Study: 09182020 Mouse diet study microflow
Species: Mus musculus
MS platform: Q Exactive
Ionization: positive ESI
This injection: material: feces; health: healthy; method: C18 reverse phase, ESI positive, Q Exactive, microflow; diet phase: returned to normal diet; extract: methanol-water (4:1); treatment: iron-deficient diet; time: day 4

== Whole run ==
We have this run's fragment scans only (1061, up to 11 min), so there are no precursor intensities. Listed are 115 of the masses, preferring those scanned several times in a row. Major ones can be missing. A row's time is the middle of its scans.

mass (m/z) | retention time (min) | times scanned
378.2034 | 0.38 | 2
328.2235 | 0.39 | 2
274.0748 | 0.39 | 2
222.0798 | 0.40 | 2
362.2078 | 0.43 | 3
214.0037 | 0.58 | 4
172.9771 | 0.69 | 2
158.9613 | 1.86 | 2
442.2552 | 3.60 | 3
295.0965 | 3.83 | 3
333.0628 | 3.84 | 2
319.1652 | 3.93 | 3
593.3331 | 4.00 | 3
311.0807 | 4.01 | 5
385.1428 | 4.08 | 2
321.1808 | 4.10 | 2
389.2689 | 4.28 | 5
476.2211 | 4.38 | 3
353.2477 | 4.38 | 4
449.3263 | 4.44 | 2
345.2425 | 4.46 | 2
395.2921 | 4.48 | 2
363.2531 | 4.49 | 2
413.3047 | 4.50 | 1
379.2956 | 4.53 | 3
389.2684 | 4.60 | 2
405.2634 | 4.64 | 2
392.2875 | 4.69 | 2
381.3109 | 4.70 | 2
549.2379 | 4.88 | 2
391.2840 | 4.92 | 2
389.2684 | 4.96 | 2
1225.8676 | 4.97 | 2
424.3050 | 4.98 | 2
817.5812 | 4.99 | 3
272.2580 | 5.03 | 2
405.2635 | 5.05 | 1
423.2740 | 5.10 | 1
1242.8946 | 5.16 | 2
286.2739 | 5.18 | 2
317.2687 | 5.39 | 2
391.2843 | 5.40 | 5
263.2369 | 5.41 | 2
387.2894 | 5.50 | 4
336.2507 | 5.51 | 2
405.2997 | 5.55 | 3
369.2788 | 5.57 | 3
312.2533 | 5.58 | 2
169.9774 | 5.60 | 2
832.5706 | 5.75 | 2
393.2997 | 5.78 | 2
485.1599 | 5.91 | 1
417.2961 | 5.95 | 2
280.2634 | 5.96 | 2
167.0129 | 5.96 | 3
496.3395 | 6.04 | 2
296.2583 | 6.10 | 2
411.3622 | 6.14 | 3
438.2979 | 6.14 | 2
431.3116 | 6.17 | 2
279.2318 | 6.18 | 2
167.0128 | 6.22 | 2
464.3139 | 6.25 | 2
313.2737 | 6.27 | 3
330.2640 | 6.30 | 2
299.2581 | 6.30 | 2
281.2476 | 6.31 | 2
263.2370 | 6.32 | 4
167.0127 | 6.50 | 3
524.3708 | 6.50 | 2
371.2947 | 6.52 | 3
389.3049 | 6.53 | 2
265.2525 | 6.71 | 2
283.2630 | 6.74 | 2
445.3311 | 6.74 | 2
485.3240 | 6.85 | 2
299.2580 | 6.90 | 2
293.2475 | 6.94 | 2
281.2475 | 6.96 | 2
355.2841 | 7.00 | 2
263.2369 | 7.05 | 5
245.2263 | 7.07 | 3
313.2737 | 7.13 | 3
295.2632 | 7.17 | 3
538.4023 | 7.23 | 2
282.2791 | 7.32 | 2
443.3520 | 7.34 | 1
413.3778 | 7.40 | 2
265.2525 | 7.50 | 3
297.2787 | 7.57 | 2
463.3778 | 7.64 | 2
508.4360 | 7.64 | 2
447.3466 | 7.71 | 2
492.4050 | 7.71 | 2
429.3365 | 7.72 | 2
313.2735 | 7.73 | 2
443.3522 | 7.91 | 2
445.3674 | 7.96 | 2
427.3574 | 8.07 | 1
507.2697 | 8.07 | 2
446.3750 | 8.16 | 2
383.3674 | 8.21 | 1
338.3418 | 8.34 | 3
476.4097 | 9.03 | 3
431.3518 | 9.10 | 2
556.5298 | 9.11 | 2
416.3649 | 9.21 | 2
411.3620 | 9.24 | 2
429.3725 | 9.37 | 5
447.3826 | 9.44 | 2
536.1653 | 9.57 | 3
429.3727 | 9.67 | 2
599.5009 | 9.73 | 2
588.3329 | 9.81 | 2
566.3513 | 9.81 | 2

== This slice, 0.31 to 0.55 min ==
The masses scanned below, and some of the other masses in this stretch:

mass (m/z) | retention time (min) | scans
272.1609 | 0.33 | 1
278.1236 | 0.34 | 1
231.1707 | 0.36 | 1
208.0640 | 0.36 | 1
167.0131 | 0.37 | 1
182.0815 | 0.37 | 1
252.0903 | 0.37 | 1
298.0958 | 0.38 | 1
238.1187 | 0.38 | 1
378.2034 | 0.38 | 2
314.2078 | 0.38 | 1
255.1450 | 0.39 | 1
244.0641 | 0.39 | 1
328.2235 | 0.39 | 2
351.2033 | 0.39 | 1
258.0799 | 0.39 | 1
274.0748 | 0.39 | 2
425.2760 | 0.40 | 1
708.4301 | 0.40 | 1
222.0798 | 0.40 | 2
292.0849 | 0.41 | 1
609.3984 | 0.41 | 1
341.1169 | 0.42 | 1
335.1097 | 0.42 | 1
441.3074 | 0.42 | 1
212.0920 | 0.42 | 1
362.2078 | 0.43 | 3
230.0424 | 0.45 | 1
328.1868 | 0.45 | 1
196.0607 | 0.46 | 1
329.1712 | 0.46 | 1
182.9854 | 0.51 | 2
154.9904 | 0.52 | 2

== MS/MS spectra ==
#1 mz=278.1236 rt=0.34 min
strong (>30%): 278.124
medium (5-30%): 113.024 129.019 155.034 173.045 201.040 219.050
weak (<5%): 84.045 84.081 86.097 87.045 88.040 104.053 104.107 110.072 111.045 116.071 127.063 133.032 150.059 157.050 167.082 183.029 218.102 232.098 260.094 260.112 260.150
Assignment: Tentatively C[N+](C)(C)CCOC(=O)CC(O)(CC(=O)O)C(=O)O (C11H20NO7, [M]+).
Structure candidates for C11H20NO7 [M]+, most likely first:
- C[N+](C)(C)CCOC(=O)CC(O)(CC(=O)O)C(=O)O (56%)
- C[N+](C)(C)CCOC(=O)C(O)(CC(=O)O)CC(=O)O (12%)
- C[N+](C)(C)CCOC(=O)CC(C(=O)O)C(O)C(=O)O (6%)
- something else (26%)
Annotated peaks:
- m/z 84.045 C4H6NO+ (C7H14O6 lost)
- m/z 84.081 C5H10N+ (C6H10O7 lost)
- m/z 86.097 C5H12N+ (C6H8O7 lost)
- m/z 87.045 C4H7O2+ (C7H13NO5 lost)
- m/z 88.040 C3H6NO2+ (C8H14O5 lost)
- m/z 104.107 C5H14NO+ (C6H6O6 lost)
- m/z 111.045 C6H7O2+ (C5H13NO5 lost)
- m/z 113.024 C5H5O3+ (C6H15NO4 lost)
- m/z 116.071 C5H10NO2+ (C6H10O5 lost)
- m/z 129.019 C5H5O4+ (C6H15NO3 lost)
- m/z 157.050 C7H9O4+ (C4H11NO3 lost)
- m/z 173.045 C7H9O5+ (C4H11NO2 lost)
- m/z 183.029 C8H7O5+
- m/z 201.040 C8H9O6+
- m/z 218.102 C9H16NO5+ (C2H4O2 lost)
- m/z 219.050 C8H11O7+ (C3H9N lost)
- m/z 278.124 C11H20NO7+ (precursor)

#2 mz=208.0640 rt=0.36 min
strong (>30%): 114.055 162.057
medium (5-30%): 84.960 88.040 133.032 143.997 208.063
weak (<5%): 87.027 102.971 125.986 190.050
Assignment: Probably not a sample metabolite as such: calcium adduct ion, CaC7H12N4O+.

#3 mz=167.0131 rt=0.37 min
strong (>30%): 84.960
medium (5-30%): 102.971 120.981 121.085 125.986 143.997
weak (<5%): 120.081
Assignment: Reads as inorganic or metal-containing ion.

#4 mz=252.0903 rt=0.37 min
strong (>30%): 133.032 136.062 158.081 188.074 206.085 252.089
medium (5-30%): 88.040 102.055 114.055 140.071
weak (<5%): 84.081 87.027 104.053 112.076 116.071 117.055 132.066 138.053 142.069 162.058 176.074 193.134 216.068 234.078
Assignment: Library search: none. No confident formula. Losses from the precursor: CH2O2 to 206.085, CH2O2 + H2O to 188.074. By mass alone: 158.081 C7H12NO3+, 136.062 C5H6N5+, 114.055 C5H8NO2+, 102.055 C4H8NO2+, 88.040 C3H6NO2+. Often a marker: 136.062 (protonated adenine); isomers are possible.

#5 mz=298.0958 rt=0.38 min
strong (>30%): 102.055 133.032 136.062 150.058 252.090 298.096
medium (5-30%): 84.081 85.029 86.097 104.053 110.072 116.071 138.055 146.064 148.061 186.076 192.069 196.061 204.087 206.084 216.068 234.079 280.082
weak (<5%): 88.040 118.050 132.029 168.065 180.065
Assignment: Best ion formula, uncertain: C10H20NO7S+.
Structure candidates for C10H19NO7S [M+H]+, most likely first:
- CSCCC(NC(=O)C(O)C(O)C(O)CO)C(=O)O (in silico) (17%)
- something else (83%)
Annotated peaks:
- m/z 84.081 C5H10N+
- m/z 85.029 C4H5O2+
- m/z 86.097 C5H12N+
- m/z 88.040 C3H6NO2+
- m/z 102.055 C4H8NO2+ (C6H12O5S lost)
- m/z 104.053 C4H10NS+ (C6H10O7 lost)
- m/z 116.071 C5H10NO2+ (C5H10O5S lost)
- m/z 118.050 C4H8NO3+ (C6H12O4S lost)
- m/z 132.029 C4H6NO4+ (C6H14O3S lost)
- m/z 133.032 C5H9O2S+ (C5H11NO5 lost)
- m/z 138.055 C7H8NO2+
- m/z 146.064 C6H12NOS+ (C4H8O6 lost)
- m/z 148.061 C5H10NO4+ (C5H10O3S lost)
- m/z 150.058 C5H12NO2S+ (C5H8O5 lost)
- m/z 168.065 C8H10NO3+
- m/z 186.076 C8H12NO4+
- m/z 192.069 C7H14NO3S+ (C3H6O4 lost)
- m/z 196.061 C9H10NO4+
- m/z 204.087 C8H14NO5+ (C2H6O2S lost)
- m/z 206.084 C8H16NO3S+ (C2H4O4 lost)
- m/z 234.079 C9H16NO4S+ (CH2O2 + H2O lost)
- m/z 252.090 C9H18NO5S+ (CH2O2 lost)
- m/z 298.096 C10H20NO7S+ (precursor)

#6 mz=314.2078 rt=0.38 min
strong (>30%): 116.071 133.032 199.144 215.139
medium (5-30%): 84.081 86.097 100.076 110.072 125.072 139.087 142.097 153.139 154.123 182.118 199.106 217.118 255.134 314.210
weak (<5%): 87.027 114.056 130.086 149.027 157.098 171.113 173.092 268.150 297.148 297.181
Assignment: Ion C15H28N3O4+, likely [M+H]+ of C15H27N3O4; structure open. This scan alone may not settle the call.
Annotated peaks:
- m/z 84.081 C5H10N+
- m/z 86.097 C5H12N+
- m/z 100.076 C5H10NO+
- m/z 110.072 C5H8N3+
- m/z 116.071 C5H10NO2+ (C10H18N2O2 lost)
- m/z 125.072 C6H9N2O+ (C9H19NO3 lost)
- m/z 139.087 C7H11N2O+ (C8H17NO3 lost)
- m/z 142.097 C6H12N3O+ (C9H16O3 lost)
- m/z 153.139 C9H17N2+ (C6H11NO4 lost)
- m/z 154.123 C9H16NO+ (C6H12N2O3 lost)
- m/z 171.113 C8H15N2O2+ (C7H13NO2 lost)
- m/z 182.118 C10H16NO2+ (C5H12N2O2 lost)
- m/z 199.144 C10H19N2O2+ (C5H9NO2 lost)
- m/z 215.139 C10H19N2O3+ (C5H9NO lost)
- m/z 217.118 C9H17N2O4+ (C6H11N lost)
- m/z 255.134 C12H19N2O4+ (C3H9N lost)
- m/z 314.210 C15H28N3O4+ (precursor)

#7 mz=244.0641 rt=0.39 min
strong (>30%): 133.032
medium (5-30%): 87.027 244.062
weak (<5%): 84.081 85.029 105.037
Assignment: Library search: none. Ranked ion formulas (unconfirmed): C10H14NO4S+ 0.76. The first would be C10H13NO4S as [M+H]+. Assuming C10H14NO4S+: peaks explained: 133.032 C5H9O2S+, 87.027 C4H7S+.

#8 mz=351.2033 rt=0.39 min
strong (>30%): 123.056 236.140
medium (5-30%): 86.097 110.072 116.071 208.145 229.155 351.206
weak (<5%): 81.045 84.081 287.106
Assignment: Ion C17H27N4O4+, likely [M+H]+ of C17H26N4O4; structure open. Likely class: Carboxylic acids and derivatives.
Annotated peaks:
- m/z 86.097 C5H12N+
- m/z 110.072 C5H8N3+
- m/z 116.071 C5H10NO2+
- m/z 123.056 C6H7N2O+
- m/z 208.145 C11H18N3O+ (C6H9NO3 lost)
- m/z 229.155 C11H21N2O3+ (C6H6N2O lost)
- m/z 236.140 C12H18N3O2+ (C5H9NO2 lost)
- m/z 351.206 C17H27N4O4+ (precursor)

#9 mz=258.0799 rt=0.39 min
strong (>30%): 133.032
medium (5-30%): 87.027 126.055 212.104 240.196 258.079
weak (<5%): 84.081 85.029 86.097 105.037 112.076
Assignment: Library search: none. Ranked ion formulas (unconfirmed): C11H16NO4S+ 0.44. By mass alone: 126.055 C6H8NO2+.

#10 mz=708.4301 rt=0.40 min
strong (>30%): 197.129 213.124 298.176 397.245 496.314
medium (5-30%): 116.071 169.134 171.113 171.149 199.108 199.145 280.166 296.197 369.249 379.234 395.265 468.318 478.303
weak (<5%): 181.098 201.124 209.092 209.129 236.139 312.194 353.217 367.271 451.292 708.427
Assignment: [M+H]+ of C34H57N7O9; probably CC(C)C(NC(=O)C(NC(=O)C1CCCN1C(=O)C(N)C(C)O)C(C)C)C(=O)NC(C(=O)N1CCCC1C(=O)N1CCCC1C(=O)O)C(C)C or a near isomer. Likely class: Polypeptides.
Annotated peaks:
- m/z 116.071 C5H10NO2+
- m/z 169.134 C9H17N2O+
- m/z 171.113 C8H15N2O2+
- m/z 171.149 C9H19N2O+
- m/z 197.129 C10H17N2O2+
- m/z 199.108 C9H15N2O3+
- m/z 199.145 C10H19N2O2+
- m/z 213.124 C10H17N2O3+
- m/z 236.139 C12H18N3O2+
- m/z 280.166 C14H22N3O3+
- m/z 296.197 C15H26N3O3+
- m/z 298.176 C14H24N3O4+
- m/z 379.234 C18H35O8+
- m/z 496.314 C24H42N5O6+
- m/z 708.427 C34H58N7O9+ (precursor)

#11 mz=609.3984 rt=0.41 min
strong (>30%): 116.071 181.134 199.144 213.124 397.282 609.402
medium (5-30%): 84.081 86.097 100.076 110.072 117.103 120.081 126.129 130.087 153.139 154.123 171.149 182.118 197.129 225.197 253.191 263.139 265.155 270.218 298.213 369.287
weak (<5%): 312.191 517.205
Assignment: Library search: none. No confident formula. By mass alone: 171.149 C9H19N2O+, 154.123 C9H16NO+, 153.139 C9H17N2+, 130.087 C6H12NO2+, 120.081 C8H10N+, 117.103 C5H13N2O+, 116.071 C5H10NO2+, 110.072 C5H8N3+, 100.076 C5H10NO+, 86.097 C5H12N+, 84.081 C5H10N+.

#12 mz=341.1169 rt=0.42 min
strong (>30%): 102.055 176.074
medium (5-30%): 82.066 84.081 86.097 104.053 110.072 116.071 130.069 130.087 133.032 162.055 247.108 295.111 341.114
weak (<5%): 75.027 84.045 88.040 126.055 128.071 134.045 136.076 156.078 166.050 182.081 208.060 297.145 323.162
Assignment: Best ion formula, uncertain: C15H21N2O5S+.
Annotated peaks:
- m/z 82.066 C5H8N+
- m/z 84.081 C5H10N+
- m/z 86.097 C5H12N+
- m/z 102.055 C4H8NO2+
- m/z 104.053 C4H10NS+
- m/z 116.071 C5H10NO2+
- m/z 126.055 C6H8NO2+
- m/z 130.069 C6H12NS+
- m/z 130.087 C6H12NO2+
- m/z 133.032 C5H9O2S+
- m/z 162.055 C9H8NO2+ (C6H13NO3S lost)
- m/z 176.074 C7H14NO2S+ (C8H7NO3 lost)
- m/z 247.108 C13H15N2O3+ (C2H6O2S lost)
- m/z 295.111 C14H19N2O3S+ (CH2O2 lost)
- m/z 341.114 C15H21N2O5S+ (precursor)

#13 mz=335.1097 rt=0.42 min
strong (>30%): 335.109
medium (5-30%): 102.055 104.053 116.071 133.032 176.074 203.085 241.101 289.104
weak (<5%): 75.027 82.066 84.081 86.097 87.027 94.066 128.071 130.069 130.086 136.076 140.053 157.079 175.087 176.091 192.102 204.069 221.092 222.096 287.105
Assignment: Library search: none. Ranked ion formulas (unconfirmed): C13H23N2O4S2+ 0.67. The first would be C13H22N2O4S2 as [M+H]+. Assuming C13H23N2O4S2+: assigned ions: 289.104 C12H21N2O2S2+, 241.101 C11H17N2O2S+, 221.092 C11H13N2O3+, 204.069 C8H14NO3S+, 203.085 C8H15N2O2S+, 192.102 C11H14NO2+, 176.074 C7H14NO2S+, 175.087 C10H11N2O+, 157.079 C7H13N2S+, 140.053 C7H10NS+, 136.076 C8H10NO+, 133.032 C5H9O2S+, 130.086 C6H12NO2+, 130.069 C6H12NS+, 128.071 C6H10NO2+, 116.071 C5H10NO2+, 104.053 C4H10NS+, 102.055 C4H8NO2+, 94.066 C6H8N+, 87.027 C4H7S+, 86.097 C5H12N+, 84.081 C5H10N+, 82.066 C5H8N+, 75.027 C3H7S+.

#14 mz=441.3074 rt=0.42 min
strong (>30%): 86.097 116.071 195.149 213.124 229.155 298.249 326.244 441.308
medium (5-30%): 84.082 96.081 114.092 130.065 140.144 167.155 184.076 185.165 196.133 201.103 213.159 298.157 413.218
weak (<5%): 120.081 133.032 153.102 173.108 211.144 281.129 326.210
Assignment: Ion C22H41N4O5+, likely [M+H]+ of C22H40N4O5; structure open.
Annotated peaks:
- m/z 84.082 C5H10N+
- m/z 86.097 C5H12N+
- m/z 96.081 C6H10N+
- m/z 114.092 C6H12NO+
- m/z 116.071 C5H10NO2+
- m/z 130.065 C9H8N+
- m/z 140.144 C9H18N+
- m/z 167.155 C10H19N2+
- m/z 184.076 C12H10NO+
- m/z 185.165 C10H21N2O+
- m/z 195.149 C11H19N2O+
- m/z 196.133 C11H18NO2+
- m/z 201.103 C12H13N2O+
- m/z 211.144 C11H19N2O2+
- m/z 213.124 C10H17N2O3+
- m/z 229.155 C11H21N2O3+
- m/z 298.249 C16H32N3O2+ (C6H9NO3 lost)
- m/z 326.244 C17H32N3O3+ (C5H9NO2 lost)
- m/z 441.308 C22H41N4O5+ (precursor)

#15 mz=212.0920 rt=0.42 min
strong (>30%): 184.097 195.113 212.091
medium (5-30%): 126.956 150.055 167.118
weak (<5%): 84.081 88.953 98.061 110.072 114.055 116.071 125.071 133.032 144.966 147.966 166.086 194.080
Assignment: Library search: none. No confident formula. Losses from the precursor: CO to 184.097.

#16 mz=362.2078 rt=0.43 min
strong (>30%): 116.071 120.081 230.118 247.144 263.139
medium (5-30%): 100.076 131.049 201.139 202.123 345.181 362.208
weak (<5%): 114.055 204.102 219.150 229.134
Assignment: [M+H]+ of C19H27N3O4; a weak lead is Val-Phe-Pro, CC(C)C(N)C(=O)NC(Cc1ccccc1)C(=O)N1CCCC1C(=O)O or something close to it. Likely class: Carboxylic acids and derivatives.
Annotated peaks:
- m/z 100.076 C5H10NO+
- m/z 116.071 C5H10NO2+
- m/z 120.081 C8H10N+
- m/z 131.049 C9H7O+
- m/z 201.139 C13H17N2+ (C6H11NO4 lost)
- m/z 202.123 C13H16NO+ (C6H12N2O3 lost)
- m/z 230.118 C14H16NO2+ (C5H12N2O2 lost)
- m/z 247.144 C14H19N2O2+ (C5H9NO2 lost)
- m/z 263.139 C14H19N2O3+ (C5H9NO lost)
- m/z 345.181 C19H25N2O4+ (NH3 lost)
- m/z 362.208 C19H28N3O4+ (precursor)

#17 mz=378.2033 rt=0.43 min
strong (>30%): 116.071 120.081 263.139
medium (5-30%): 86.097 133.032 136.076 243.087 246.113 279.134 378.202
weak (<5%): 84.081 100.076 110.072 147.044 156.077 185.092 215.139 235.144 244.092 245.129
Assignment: Best ion formula, uncertain: C19H28N3O5+.
Annotated peaks:
- m/z 84.081 C5H10N+
- m/z 86.097 C5H12N+
- m/z 116.071 C5H10NO2+
- m/z 120.081 C8H10N+
- m/z 136.076 C8H10NO+
- m/z 246.113 C14H16NO3+ (C5H12N2O2 lost)
- m/z 263.139 C14H19N2O3+ (C5H9NO2 lost)
- m/z 279.134 C14H19N2O4+ (C5H9NO lost)
- m/z 378.202 C19H28N3O5+ (precursor)

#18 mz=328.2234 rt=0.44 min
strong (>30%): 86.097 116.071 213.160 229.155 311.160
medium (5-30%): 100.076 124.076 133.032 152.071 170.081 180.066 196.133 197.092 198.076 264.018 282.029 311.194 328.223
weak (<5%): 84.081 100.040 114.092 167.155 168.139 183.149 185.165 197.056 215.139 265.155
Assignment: Ion C16H30N3O4+, likely [M+H]+ of C16H29N3O4; structure open.
Structure candidates for C16H29N3O4 [M+H]+, most likely first:
- Leu-Val-Pro, CC(C)CC(N)C(=O)NC(C(=O)N1CCCC1C(=O)O)C(C)C (8%)
- Val-Leu-Pro, CC(C)CC(NC(=O)C(N)C(C)C)C(=O)N1CCCC1C(=O)O (6%)
- Ile-Val-Pro, CCC(C)C(N)C(=O)NC(C(=O)N1CCCC1C(=O)O)C(C)C (6%)
- Val-Ile-Pro, CCC(C)C(NC(=O)C(N)C(C)C)C(=O)N1CCCC1C(=O)O (3%)
- something else (77%)
Annotated peaks:
- m/z 86.097 C5H12N+
- m/z 100.076 C5H10NO+
- m/z 116.071 C5H10NO2+
- m/z 124.076 C7H10NO+
- m/z 152.071 C8H10NO2+ (C8H20N2O2 lost)
- m/z 170.081 C8H12NO3+ (C8H18N2O lost)
- m/z 180.066 C9H10NO3+
- m/z 185.165 C10H21N2O+ (C6H9NO3 lost)
- m/z 196.133 C11H18NO2+ (C5H12N2O2 lost)
- m/z 197.092 C9H13N2O3+ (C7H17NO lost)
- m/z 198.076 C9H12NO4+ (C7H18N2 lost)
- m/z 213.160 C11H21N2O2+ (C5H9NO2 lost)
- m/z 215.139 C10H19N2O3+ (C6H11NO lost)
- m/z 229.155 C11H21N2O3+ (C5H9NO lost)
- m/z 265.155 C14H21N2O3+
- m/z 328.223 C16H30N3O4+ (precursor)

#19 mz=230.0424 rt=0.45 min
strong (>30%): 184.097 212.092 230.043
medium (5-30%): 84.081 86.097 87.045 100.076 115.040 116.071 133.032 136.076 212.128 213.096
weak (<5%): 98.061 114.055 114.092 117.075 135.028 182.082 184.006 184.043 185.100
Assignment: Composition C10H9NNaO4+; not identified further. This ion alone may not settle the call. Some main peaks are unassigned, so the spectrum may be mixed.

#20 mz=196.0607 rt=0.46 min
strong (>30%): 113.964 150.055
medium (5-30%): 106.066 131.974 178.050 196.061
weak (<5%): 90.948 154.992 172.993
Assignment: Tentatively 4-(carboxymethylamino)benzoic acid, O=C(O)CNc1ccc(C(=O)O)cc1 (C9H9NO4, [M+H]+).
Structure candidates for C9H9NO4 [M+H]+, most likely first:
- 4-(carboxymethylamino)benzoic acid, O=C(O)CNc1ccc(C(=O)O)cc1 (54%)
- O=C(O)CNc1ccccc1C(=O)O (6%)
- something else (40%)
Annotated peaks:
- m/z 106.066 C7H8N+ (C2H2O4 lost)
- m/z 150.055 C8H8NO2+ (CH2O2 lost)
- m/z 178.050 C9H8NO3+ (H2O lost)
- m/z 196.061 C9H10NO4+ (precursor)

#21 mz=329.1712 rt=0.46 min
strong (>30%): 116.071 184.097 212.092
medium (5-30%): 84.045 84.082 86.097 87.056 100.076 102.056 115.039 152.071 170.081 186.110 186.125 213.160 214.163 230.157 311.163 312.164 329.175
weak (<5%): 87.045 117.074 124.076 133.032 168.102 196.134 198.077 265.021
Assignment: Best ion formula, uncertain: C15H25N2O6+. Likely class: Carboxylic acids and derivatives.
Annotated peaks:
- m/z 84.045 C4H6NO+
- m/z 84.082 C5H10N+
- m/z 86.097 C5H12N+
- m/z 87.045 C4H7O2+
- m/z 87.056 C3H7N2O+
- m/z 100.076 C5H10NO+
- m/z 102.056 C4H8NO2+
- m/z 115.039 C5H7O3+
- m/z 116.071 C5H10NO2+
- m/z 124.076 C7H10NO+
- m/z 152.071 C8H10NO2+ (C7H15NO4 lost)
- m/z 168.102 C9H14NO2+ (C6H11NO4 lost)
- m/z 170.081 C8H12NO3+ (C7H13NO3 lost)
- m/z 184.097 C9H14NO3+ (C6H11NO3 lost)
- m/z 196.134 C11H18NO2+ (C4H7NO4 lost)
- m/z 198.077 C9H12NO4+ (C6H13NO2 lost)
- m/z 212.092 C10H14NO4+ (C5H11NO2 lost)
- m/z 213.160 C11H21N2O2+ (C4H4O4 lost)
- m/z 329.175 C15H25N2O6+ (precursor)

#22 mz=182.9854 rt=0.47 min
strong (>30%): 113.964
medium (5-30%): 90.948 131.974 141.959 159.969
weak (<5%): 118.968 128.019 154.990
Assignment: Reads as inorganic or metal-containing ion.

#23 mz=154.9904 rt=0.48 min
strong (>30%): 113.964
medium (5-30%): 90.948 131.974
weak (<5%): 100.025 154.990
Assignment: Reads as inorganic or metal-containing ion.

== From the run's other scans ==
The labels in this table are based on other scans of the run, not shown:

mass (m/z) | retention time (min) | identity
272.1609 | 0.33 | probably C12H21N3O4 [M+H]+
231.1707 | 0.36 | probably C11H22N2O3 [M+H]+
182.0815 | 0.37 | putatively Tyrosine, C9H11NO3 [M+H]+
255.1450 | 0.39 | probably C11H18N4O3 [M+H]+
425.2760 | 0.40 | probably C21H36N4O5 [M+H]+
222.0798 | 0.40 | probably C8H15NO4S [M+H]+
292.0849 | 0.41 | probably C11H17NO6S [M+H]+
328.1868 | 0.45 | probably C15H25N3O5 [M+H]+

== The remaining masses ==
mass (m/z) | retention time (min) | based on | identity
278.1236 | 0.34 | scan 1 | tentatively C[N+](C)(C)CCOC(=O)CC(O)(CC(=O)O)C(=O)O, C11H20NO7 [M]+
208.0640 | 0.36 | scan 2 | probably a calcium adduct ion
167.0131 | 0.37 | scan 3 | probably an inorganic or metal-containing ion
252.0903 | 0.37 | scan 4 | unknown
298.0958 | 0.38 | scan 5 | tentatively C10H20NO7S+
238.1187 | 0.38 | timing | probably [M+H-NH3]+ of the molecule that gives 255.1450 (C11H18N4O3)
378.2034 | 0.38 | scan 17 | tentatively C19H28N3O5+
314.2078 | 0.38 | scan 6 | probably C15H27N3O4 [M+H]+
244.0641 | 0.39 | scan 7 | unknown
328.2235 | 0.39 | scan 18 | probably C16H29N3O4 [M+H]+
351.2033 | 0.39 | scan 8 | probably C17H26N4O4 [M+H]+
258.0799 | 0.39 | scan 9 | unknown
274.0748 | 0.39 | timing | probably [M+H-H2O]+ of the molecule that gives 292.0849 (C11H17NO6S)
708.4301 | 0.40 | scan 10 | likely CC(C)C(NC(=O)C(NC(=O)C1CCCN1C(=O)C(N)C(C)O)C(C)C)C(=O)NC(C(=O)N1CCCC1C(=O)N1CCCC1C(=O)O)C(C)C or an isomer, C34H57N7O9 [M+H]+
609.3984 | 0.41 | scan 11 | unknown
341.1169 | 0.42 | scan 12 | tentatively C15H21N2O5S+
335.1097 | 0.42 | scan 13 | unknown
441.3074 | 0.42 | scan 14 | probably C22H40N4O5 [M+H]+
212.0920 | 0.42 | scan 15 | unknown
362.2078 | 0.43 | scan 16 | tentatively Val-Phe-Pro or an isomer, C19H27N3O4 [M+H]+
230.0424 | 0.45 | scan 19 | probably C10H9NNaO4+ (the spectrum may be mixed)
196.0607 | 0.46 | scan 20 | tentatively 4-(carboxymethylamino)benzoic acid, C9H9NO4 [M+H]+
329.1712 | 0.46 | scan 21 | tentatively C15H25N2O6+
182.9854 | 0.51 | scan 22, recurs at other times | probably an inorganic or metal-containing ion (perhaps background, or a peak's tail)
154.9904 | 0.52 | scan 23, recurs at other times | probably an inorganic or metal-containing ion (perhaps background, or a peak's tail)

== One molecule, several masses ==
- At 0.39 min, 2 masses probably come from one molecule, C11H18N4O3: 255.1450 [M+H]+ and 238.1187 [M+H-NH3]+.
- At 0.41 min, 2 masses probably come from one molecule, C11H17NO6S: 292.0849 [M+H]+ and 274.0748 [M+H-H2O]+.